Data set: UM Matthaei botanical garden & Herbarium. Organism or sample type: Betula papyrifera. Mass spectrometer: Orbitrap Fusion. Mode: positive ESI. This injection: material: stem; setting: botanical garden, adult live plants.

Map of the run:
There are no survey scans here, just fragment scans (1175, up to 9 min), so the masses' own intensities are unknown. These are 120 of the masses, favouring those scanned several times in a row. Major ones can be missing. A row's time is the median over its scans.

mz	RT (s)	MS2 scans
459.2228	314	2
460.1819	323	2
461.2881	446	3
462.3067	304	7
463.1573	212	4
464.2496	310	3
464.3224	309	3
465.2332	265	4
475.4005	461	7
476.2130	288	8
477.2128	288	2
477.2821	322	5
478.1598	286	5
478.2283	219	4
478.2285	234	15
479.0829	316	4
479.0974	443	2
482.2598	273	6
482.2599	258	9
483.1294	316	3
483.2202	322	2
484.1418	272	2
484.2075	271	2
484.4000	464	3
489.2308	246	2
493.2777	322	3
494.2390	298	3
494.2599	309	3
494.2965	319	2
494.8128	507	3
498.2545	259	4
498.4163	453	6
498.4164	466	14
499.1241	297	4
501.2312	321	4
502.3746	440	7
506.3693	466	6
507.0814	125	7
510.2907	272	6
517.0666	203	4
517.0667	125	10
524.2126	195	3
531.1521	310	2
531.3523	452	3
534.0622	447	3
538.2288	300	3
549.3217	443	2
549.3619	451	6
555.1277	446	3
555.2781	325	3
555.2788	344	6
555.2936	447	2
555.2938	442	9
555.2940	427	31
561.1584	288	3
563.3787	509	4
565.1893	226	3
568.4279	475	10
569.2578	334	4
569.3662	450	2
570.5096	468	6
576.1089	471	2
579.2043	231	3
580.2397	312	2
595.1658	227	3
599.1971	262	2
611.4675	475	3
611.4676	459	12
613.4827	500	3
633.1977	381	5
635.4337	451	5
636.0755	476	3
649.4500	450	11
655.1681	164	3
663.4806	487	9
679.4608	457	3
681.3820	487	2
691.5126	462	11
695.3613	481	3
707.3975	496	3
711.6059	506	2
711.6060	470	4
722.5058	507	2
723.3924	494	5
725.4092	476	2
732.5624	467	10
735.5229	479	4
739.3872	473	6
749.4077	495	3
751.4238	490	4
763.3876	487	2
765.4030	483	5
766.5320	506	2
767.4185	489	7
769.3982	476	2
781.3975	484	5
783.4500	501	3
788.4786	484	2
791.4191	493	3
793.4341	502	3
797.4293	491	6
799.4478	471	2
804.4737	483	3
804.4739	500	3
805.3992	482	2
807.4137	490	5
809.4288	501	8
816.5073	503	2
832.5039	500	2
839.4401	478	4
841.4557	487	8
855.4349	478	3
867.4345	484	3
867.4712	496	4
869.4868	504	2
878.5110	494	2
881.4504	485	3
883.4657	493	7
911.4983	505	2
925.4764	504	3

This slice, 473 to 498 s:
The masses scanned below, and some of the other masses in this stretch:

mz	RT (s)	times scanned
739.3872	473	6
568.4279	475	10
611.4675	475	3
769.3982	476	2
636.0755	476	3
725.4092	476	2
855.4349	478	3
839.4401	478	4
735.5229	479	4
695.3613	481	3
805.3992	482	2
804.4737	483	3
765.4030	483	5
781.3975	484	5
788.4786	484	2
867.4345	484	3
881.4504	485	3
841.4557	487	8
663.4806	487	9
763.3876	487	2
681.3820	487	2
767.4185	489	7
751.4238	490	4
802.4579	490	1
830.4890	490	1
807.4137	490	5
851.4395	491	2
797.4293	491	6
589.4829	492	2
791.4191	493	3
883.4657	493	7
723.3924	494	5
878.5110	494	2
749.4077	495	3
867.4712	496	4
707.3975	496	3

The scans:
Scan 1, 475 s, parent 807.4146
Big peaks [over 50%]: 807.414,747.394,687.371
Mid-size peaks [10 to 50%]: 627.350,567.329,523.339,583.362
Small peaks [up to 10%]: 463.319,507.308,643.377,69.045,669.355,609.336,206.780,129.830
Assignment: Losses from the precursor: C2H4O2 to 747.394, C6H12O6 to 627.350. By mass alone: 69.045 C3H5N2+.

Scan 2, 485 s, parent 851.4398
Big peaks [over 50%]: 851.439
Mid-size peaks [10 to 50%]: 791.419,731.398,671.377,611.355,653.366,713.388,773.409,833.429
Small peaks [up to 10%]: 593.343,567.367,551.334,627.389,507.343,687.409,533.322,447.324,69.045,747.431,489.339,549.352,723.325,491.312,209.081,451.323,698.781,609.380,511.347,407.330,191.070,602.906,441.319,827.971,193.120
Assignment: Likely formula C42H68O16 ([M+Na]+, ion C42H68NaO16+).
Annotated peaks: 447.324: C29H44NaO2+; 489.339: C24H50NaO8+; 507.343: C31H48NaO4+; 533.322: C32H46NaO5+; 551.334: C32H48NaO6+; 593.343: C34H50NaO7+; 611.355: C34H52NaO8+; 653.366: C36H54NaO9+ loss of C6H14O7; 671.377: C36H56NaO10+ loss of C6H12O6; 791.419: C40H64NaO14+ loss of C2H4O2; 833.429: C42H66NaO15+ loss of H2O; 851.439: C42H68NaO16+ precursor

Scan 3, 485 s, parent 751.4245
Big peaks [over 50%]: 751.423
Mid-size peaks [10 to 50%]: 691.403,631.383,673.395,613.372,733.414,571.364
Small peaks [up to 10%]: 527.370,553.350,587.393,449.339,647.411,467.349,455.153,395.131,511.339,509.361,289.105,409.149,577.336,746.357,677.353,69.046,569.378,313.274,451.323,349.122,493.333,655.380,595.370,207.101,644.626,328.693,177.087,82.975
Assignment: Likely formula C38H64O13 ([M+Na]+, ion C38H64NaO13+).
Annotated peaks: 289.105: C14H18NaO5+; 395.131: C17H24NaO9+; 449.339: C29H46NaO2+; 455.153: C19H28NaO11+; 467.349: C29H48NaO3+; 509.361: C31H50NaO4+; 511.339: C30H48NaO5+; 527.370: C31H52NaO5+; 553.350: C32H50NaO6+ loss of C6H14O7; 647.411: C35H60NaO9+ loss of C3H4O4; 677.353: C34H54NaO12+ loss of C4H10O; 691.403: C36H60NaO11+ loss of C2H4O2; 733.414: C38H62NaO12+ loss of H2O; 751.423: C38H64NaO13+ precursor

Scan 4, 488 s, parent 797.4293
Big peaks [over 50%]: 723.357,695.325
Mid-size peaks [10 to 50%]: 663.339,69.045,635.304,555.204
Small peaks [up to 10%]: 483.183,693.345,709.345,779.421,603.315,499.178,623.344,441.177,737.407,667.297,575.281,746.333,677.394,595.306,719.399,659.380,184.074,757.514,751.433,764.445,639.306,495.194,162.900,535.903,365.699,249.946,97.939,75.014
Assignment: Tentative composition C36H65N2O17+. Another ion of the same compound would help confirm this.
Annotated peaks: 69.045: C3H5N2+; 483.183: C18H31N2O13+; 499.178: C18H31N2O14+; 555.204: C21H35N2O15+; 575.281: C26H43N2O12+; 623.344: C33H51O11+; 663.339: C35H51O12+; 677.394: C30H61O16+ loss of C6H4N2O; 693.345: C31H53N2O15+ loss of C5H12O2; 695.325: C30H51N2O16+ loss of C6H14O; 723.357: C32H55N2O16+ loss of C4H10O; 737.407: C34H61N2O15+ loss of C2H4O2; 779.421: C36H63N2O16+ loss of H2O

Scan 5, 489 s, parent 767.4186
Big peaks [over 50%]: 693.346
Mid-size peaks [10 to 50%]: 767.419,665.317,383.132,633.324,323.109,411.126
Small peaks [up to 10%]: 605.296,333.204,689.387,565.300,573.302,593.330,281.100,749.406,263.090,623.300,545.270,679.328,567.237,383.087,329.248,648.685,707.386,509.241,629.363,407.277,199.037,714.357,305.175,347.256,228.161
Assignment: Tentative composition C38H64NaO14+. Another ion of the same compound would help confirm this.
Annotated peaks: 263.090: C12H16NaO5+; 281.100: C12H18NaO6+; 333.204: C18H30NaO4+; 383.132: C16H24NaO9+; 411.126: C17H24NaO10+; 573.302: C30H46NaO9+ loss of C8H18O5; 605.296: C30H46NaO11+ loss of C8H18O3; 633.324: C32H50NaO11+ loss of C6H14O3; 665.317: C32H50NaO13+ loss of C6H14O; 693.346: C34H54NaO13+ loss of C4H10O; 749.406: C38H62NaO13+ loss of H2O; 767.419: C38H64NaO14+ precursor

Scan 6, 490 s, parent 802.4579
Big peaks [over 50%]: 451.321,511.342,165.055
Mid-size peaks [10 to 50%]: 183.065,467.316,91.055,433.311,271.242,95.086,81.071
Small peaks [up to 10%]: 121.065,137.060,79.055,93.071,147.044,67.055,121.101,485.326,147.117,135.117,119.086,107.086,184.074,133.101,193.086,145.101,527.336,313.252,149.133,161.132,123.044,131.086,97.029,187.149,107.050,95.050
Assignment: By mass alone: 161.132 C12H17+, 149.133 C11H17+, 147.117 C11H15+, 145.101 C11H13+, 135.117 C10H15+, 133.101 C10H13+, 131.086 C10H11+, 123.044 C7H7O2+, 121.101 C9H13+, 121.065 C8H9O+, 119.086 C9H11+, 107.086 C8H11+, 97.029 C5H5O2+, 95.086 C7H11+, 93.071 C7H9+, 91.055 C7H7+, 81.071 C6H9+, 79.055 C6H7+, 67.055 C5H7+.

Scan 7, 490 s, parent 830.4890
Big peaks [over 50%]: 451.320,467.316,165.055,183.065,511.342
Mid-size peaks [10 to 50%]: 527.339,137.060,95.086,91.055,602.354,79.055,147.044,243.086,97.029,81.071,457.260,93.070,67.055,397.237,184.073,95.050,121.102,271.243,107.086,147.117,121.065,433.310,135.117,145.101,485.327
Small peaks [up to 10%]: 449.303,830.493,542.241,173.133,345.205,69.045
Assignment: Likely formula C42H68O15 ([M+NH4]+, ion C42H72NO15+). Another ion of the same compound would help confirm this.
Annotated peaks: 67.055: C5H7+; 79.055: C6H7+; 81.071: C6H9+; 91.055: C7H7+; 93.070: C7H9+; 95.050: C6H7O+; 95.086: C7H11+; 97.029: C5H5O2+; 107.086: C8H11+; 121.065: C8H9O+; 121.102: C9H13+; 135.117: C10H15+; 137.060: C8H9O2+; 145.101: C11H13+; 147.044: C9H7O2+; 147.117: C11H15+; 165.055: C9H9O3+; 173.133: C13H17+; 183.065: C9H11O4+; 243.086: C11H15O6+; 271.243: C20H31+; 345.205: C21H29O4+; 397.237: C25H33O4+; 433.310: C30H41O2+; 451.320: C30H43O3+; 485.327: C30H45O5+; 602.354: C30H52NO11+; 830.493: C42H72NO15+ precursor

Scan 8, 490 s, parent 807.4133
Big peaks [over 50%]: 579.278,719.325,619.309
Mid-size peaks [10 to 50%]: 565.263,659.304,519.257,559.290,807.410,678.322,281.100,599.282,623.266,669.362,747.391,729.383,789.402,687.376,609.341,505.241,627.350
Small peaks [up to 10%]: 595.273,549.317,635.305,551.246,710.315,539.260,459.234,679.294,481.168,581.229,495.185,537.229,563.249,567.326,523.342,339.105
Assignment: Losses from the precursor: H2O to 789.402, C2H4O2 to 747.391, C6H12O6 to 627.350.

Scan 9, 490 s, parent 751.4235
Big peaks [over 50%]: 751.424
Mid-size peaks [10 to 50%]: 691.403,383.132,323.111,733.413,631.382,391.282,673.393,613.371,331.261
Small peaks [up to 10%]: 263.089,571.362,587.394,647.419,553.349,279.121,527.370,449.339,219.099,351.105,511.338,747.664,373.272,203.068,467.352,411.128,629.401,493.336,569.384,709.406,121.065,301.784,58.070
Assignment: Tentative composition C38H64NaO13+. A better scan would help confirm this.
Annotated peaks: 203.068: C10H12NaO3+; 219.099: C11H16NaO3+; 263.089: C12H16NaO5+; 279.121: C13H20NaO5+; 323.111: C14H20NaO7+; 331.261: C20H36NaO2+; 351.105: C15H20NaO8+; 373.272: C22H38NaO3+; 383.132: C16H24NaO9+; 391.282: C22H40NaO4+; 449.339: C29H46NaO2+; 511.338: C30H48NaO5+; 527.370: C31H52NaO5+; 553.349: C32H50NaO6+ loss of C6H14O7; 571.362: C32H52NaO7+ loss of C6H12O6; 647.419: C37H59O9+; 691.403: C36H60NaO11+ loss of C2H4O2; 733.413: C38H62NaO12+ loss of H2O; 751.424: C38H64NaO13+ precursor

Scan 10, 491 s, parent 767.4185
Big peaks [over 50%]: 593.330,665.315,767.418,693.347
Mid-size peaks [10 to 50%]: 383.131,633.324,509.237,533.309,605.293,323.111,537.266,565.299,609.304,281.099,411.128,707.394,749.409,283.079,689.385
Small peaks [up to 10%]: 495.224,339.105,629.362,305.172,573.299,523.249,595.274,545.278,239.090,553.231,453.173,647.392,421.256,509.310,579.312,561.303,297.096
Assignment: Tentative composition C38H64NaO14+. Another ion of the same compound would help confirm this.
Annotated peaks: 239.090: C10H16NaO5+; 281.099: C12H18NaO6+; 283.079: C11H16NaO7+; 305.172: C16H26NaO4+; 339.105: C14H20NaO8+; 383.131: C16H24NaO9+; 421.256: C22H38NaO6+; 453.173: C20H30NaO10+; 495.224: C25H35O10+; 523.249: C25H40NaO10+; 537.266: C26H42NaO10+; 545.278: C23H45O14+; 561.303: C29H46NaO9+; 579.312: C29H48NaO10+ loss of C9H16O4; 595.274: C28H44NaO12+ loss of C10H20O2; 605.293: C30H46NaO11+ loss of C8H18O3; 633.324: C32H50NaO11+ loss of C6H14O3; 665.315: C32H50NaO13+ loss of C6H14O; 689.385: C36H58NaO11+ loss of C2H6O3; 693.347: C34H54NaO13+ loss of C4H10O; 749.409: C38H62NaO13+ loss of H2O; 767.418: C38H64NaO14+ precursor

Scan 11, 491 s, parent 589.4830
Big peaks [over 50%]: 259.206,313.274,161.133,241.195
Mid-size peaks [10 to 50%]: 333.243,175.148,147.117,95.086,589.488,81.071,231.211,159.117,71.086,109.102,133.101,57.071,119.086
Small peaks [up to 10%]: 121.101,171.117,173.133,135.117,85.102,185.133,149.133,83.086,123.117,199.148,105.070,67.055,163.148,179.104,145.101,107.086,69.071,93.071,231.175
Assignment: Likely formula C37H64O5 ([M+H]+, ion C37H65O5+).
Annotated peaks: 57.071: C4H9+; 67.055: C5H7+; 69.071: C5H9+; 71.086: C5H11+; 81.071: C6H9+; 83.086: C6H11+; 85.102: C6H13+; 93.071: C7H9+; 95.086: C7H11+; 105.070: C8H9+; 107.086: C8H11+; 109.102: C8H13+; 119.086: C9H11+; 121.101: C9H13+; 123.117: C9H15+; 133.101: C10H13+; 135.117: C10H15+; 145.101: C11H13+; 147.117: C11H15+; 149.133: C11H17+; 159.117: C12H15+; 161.133: C12H17+; 163.148: C12H19+; 171.117: C13H15+; 173.133: C13H17+; 175.148: C13H19+; 185.133: C14H17+; 199.148: C15H19+; 231.175: C16H23O+; 231.211: C17H27+; 241.195: C18H25+; 259.206: C18H27O+; 313.274: C19H37O3+; 333.243: C21H33O3+; 589.488: C37H65O5+ precursor

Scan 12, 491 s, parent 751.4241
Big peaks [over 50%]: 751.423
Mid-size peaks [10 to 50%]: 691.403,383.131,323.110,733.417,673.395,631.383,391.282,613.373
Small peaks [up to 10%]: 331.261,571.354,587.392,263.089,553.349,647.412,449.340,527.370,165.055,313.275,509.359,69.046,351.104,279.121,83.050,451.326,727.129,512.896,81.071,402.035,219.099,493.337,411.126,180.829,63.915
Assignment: Tentative composition C38H64NaO13+. A better scan would help confirm this.
Annotated peaks: 81.071: C6H9+; 83.050: C5H7O+; 165.055: C9H9O3+; 219.099: C11H16NaO3+; 263.089: C12H16NaO5+; 279.121: C13H20NaO5+; 313.275: C19H37O3+; 323.110: C14H20NaO7+; 331.261: C20H36NaO2+; 351.104: C15H20NaO8+; 383.131: C16H24NaO9+; 391.282: C22H40NaO4+; 411.126: C17H24NaO10+; 449.340: C29H46NaO2+; 451.326: C23H47O8+; 493.337: C25H49O9+; 509.359: C31H50NaO4+; 527.370: C31H52NaO5+; 553.349: C32H50NaO6+ loss of C6H14O7; 587.392: C33H56NaO7+ loss of C5H8O6; 647.412: C35H60NaO9+ loss of C3H4O4; 691.403: C36H60NaO11+ loss of C2H4O2; 733.417: C38H62NaO12+ loss of H2O; 751.423: C38H64NaO13+ precursor

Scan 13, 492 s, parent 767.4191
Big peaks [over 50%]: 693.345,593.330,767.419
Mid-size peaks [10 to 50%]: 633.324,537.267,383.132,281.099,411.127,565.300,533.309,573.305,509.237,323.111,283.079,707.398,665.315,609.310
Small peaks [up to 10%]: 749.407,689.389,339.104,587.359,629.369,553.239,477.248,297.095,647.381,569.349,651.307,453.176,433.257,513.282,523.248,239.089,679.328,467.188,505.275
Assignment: Tentative composition C38H64NaO14+. Another ion of the same compound would help confirm this.
Annotated peaks: 239.089: C10H16NaO5+; 281.099: C12H18NaO6+; 283.079: C11H16NaO7+; 297.095: C12H18NaO7+; 323.111: C14H20NaO7+; 339.104: C14H20NaO8+; 383.132: C16H24NaO9+; 411.127: C17H24NaO10+; 453.176: C22H29O10+; 467.188: C21H32NaO10+; 505.275: C26H42NaO8+; 513.282: C28H42NaO7+; 573.305: C30H46NaO9+ loss of C8H18O5; 587.359: C32H52NaO8+ loss of C6H12O6; 633.324: C32H50NaO11+ loss of C6H14O3; 647.381: C36H55O10+; 665.315: C32H50NaO13+ loss of C6H14O; 679.328: C33H52NaO13+ loss of C5H12O; 693.345: C34H54NaO13+ loss of C4H10O; 707.398: C36H60NaO12+ loss of C2H4O2; 749.407: C38H62NaO13+ loss of H2O; 767.419: C38H64NaO14+ precursor

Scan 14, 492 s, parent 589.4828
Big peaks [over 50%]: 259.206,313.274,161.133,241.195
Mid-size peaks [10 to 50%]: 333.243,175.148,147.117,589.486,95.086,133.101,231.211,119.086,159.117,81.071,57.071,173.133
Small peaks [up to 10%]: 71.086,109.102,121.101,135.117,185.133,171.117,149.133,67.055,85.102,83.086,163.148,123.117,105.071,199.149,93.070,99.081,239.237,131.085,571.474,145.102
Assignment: Likely formula C37H64O5 ([M+H]+, ion C37H65O5+). Likely class: Glycerolipids.
Annotated peaks: 57.071: C4H9+; 67.055: C5H7+; 71.086: C5H11+; 81.071: C6H9+; 83.086: C6H11+; 85.102: C6H13+; 93.070: C7H9+; 95.086: C7H11+; 99.081: C6H11O+; 105.071: C8H9+; 109.102: C8H13+; 119.086: C9H11+; 121.101: C9H13+; 123.117: C9H15+; 131.085: C10H11+; 133.101: C10H13+; 135.117: C10H15+; 145.102: C11H13+; 147.117: C11H15+; 149.133: C11H17+; 159.117: C12H15+; 161.133: C12H17+; 163.148: C12H19+; 171.117: C13H15+; 173.133: C13H17+; 175.148: C13H19+; 185.133: C14H17+; 199.149: C15H19+; 231.211: C17H27+; 239.237: C16H31O+; 241.195: C18H25+; 259.206: C18H27O+; 313.274: C19H37O3+; 333.243: C21H33O3+; 571.474: C37H63O4+ loss of H2O; 589.486: C37H65O5+ precursor

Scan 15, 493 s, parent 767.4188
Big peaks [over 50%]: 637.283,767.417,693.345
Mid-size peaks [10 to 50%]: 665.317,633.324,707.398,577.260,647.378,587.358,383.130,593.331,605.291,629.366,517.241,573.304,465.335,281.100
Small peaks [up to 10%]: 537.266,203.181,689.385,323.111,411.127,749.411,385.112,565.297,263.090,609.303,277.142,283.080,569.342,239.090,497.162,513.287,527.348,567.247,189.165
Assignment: Tentative composition C38H64NaO14+.
Annotated peaks: 203.181: C15H23+; 263.090: C12H16NaO5+; 281.100: C12H18NaO6+; 283.080: C11H16NaO7+; 323.111: C14H20NaO7+; 383.130: C16H24NaO9+; 411.127: C17H24NaO10+; 465.335: C29H46NaO3+; 497.162: C21H30NaO12+; 517.241: C26H38NaO9+; 537.266: C26H42NaO10+; 565.297: C28H46NaO10+; 573.304: C30H46NaO9+ loss of C8H18O5; 577.260: C28H42NaO11+ loss of C10H22O3; 587.358: C32H52NaO8+ loss of C6H12O6; 605.291: C30H46NaO11+ loss of C8H18O3; 633.324: C32H50NaO11+ loss of C6H14O3; 637.283: C30H46NaO13+ loss of C8H18O; 665.317: C32H50NaO13+ loss of C6H14O; 689.385: C36H58NaO11+ loss of C2H6O3; 693.345: C34H54NaO13+ loss of C4H10O; 707.398: C36H60NaO12+ loss of C2H4O2; 749.411: C38H62NaO13+ loss of H2O; 767.417: C38H64NaO14+ precursor

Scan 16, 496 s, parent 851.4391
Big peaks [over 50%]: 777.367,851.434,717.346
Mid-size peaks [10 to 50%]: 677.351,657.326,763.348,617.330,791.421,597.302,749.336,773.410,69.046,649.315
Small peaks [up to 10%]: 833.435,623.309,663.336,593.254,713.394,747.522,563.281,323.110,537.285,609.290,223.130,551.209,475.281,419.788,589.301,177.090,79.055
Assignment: Losses from the precursor: C2H4O2 to 791.421. By mass alone: 69.046 C3H5N2+.

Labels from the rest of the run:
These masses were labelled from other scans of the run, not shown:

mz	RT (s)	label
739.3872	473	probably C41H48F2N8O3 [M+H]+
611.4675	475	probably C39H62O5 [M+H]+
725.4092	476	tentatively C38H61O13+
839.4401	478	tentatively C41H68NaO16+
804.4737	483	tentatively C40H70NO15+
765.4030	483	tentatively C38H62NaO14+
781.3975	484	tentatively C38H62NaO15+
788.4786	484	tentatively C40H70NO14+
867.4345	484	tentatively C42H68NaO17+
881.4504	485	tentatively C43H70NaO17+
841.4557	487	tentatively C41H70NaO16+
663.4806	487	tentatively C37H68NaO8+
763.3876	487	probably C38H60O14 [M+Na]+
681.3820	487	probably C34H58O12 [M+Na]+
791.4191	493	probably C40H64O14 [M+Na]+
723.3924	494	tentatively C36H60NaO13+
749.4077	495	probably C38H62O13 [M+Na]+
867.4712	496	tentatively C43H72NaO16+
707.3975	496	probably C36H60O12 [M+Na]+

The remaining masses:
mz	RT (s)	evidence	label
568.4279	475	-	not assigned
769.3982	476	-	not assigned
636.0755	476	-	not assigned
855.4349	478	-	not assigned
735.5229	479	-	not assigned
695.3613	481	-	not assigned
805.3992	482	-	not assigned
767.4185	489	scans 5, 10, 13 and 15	tentatively C38H64NaO14+
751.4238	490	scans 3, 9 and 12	probably C38H64O13 [M+Na]+
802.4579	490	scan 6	not assigned
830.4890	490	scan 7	probably C42H68O15 [M+NH4]+
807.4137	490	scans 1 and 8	not assigned
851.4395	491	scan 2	probably C42H68O16 [M+Na]+
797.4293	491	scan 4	tentatively C36H65N2O17+
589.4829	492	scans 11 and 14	probably C37H64O5 [M+H]+
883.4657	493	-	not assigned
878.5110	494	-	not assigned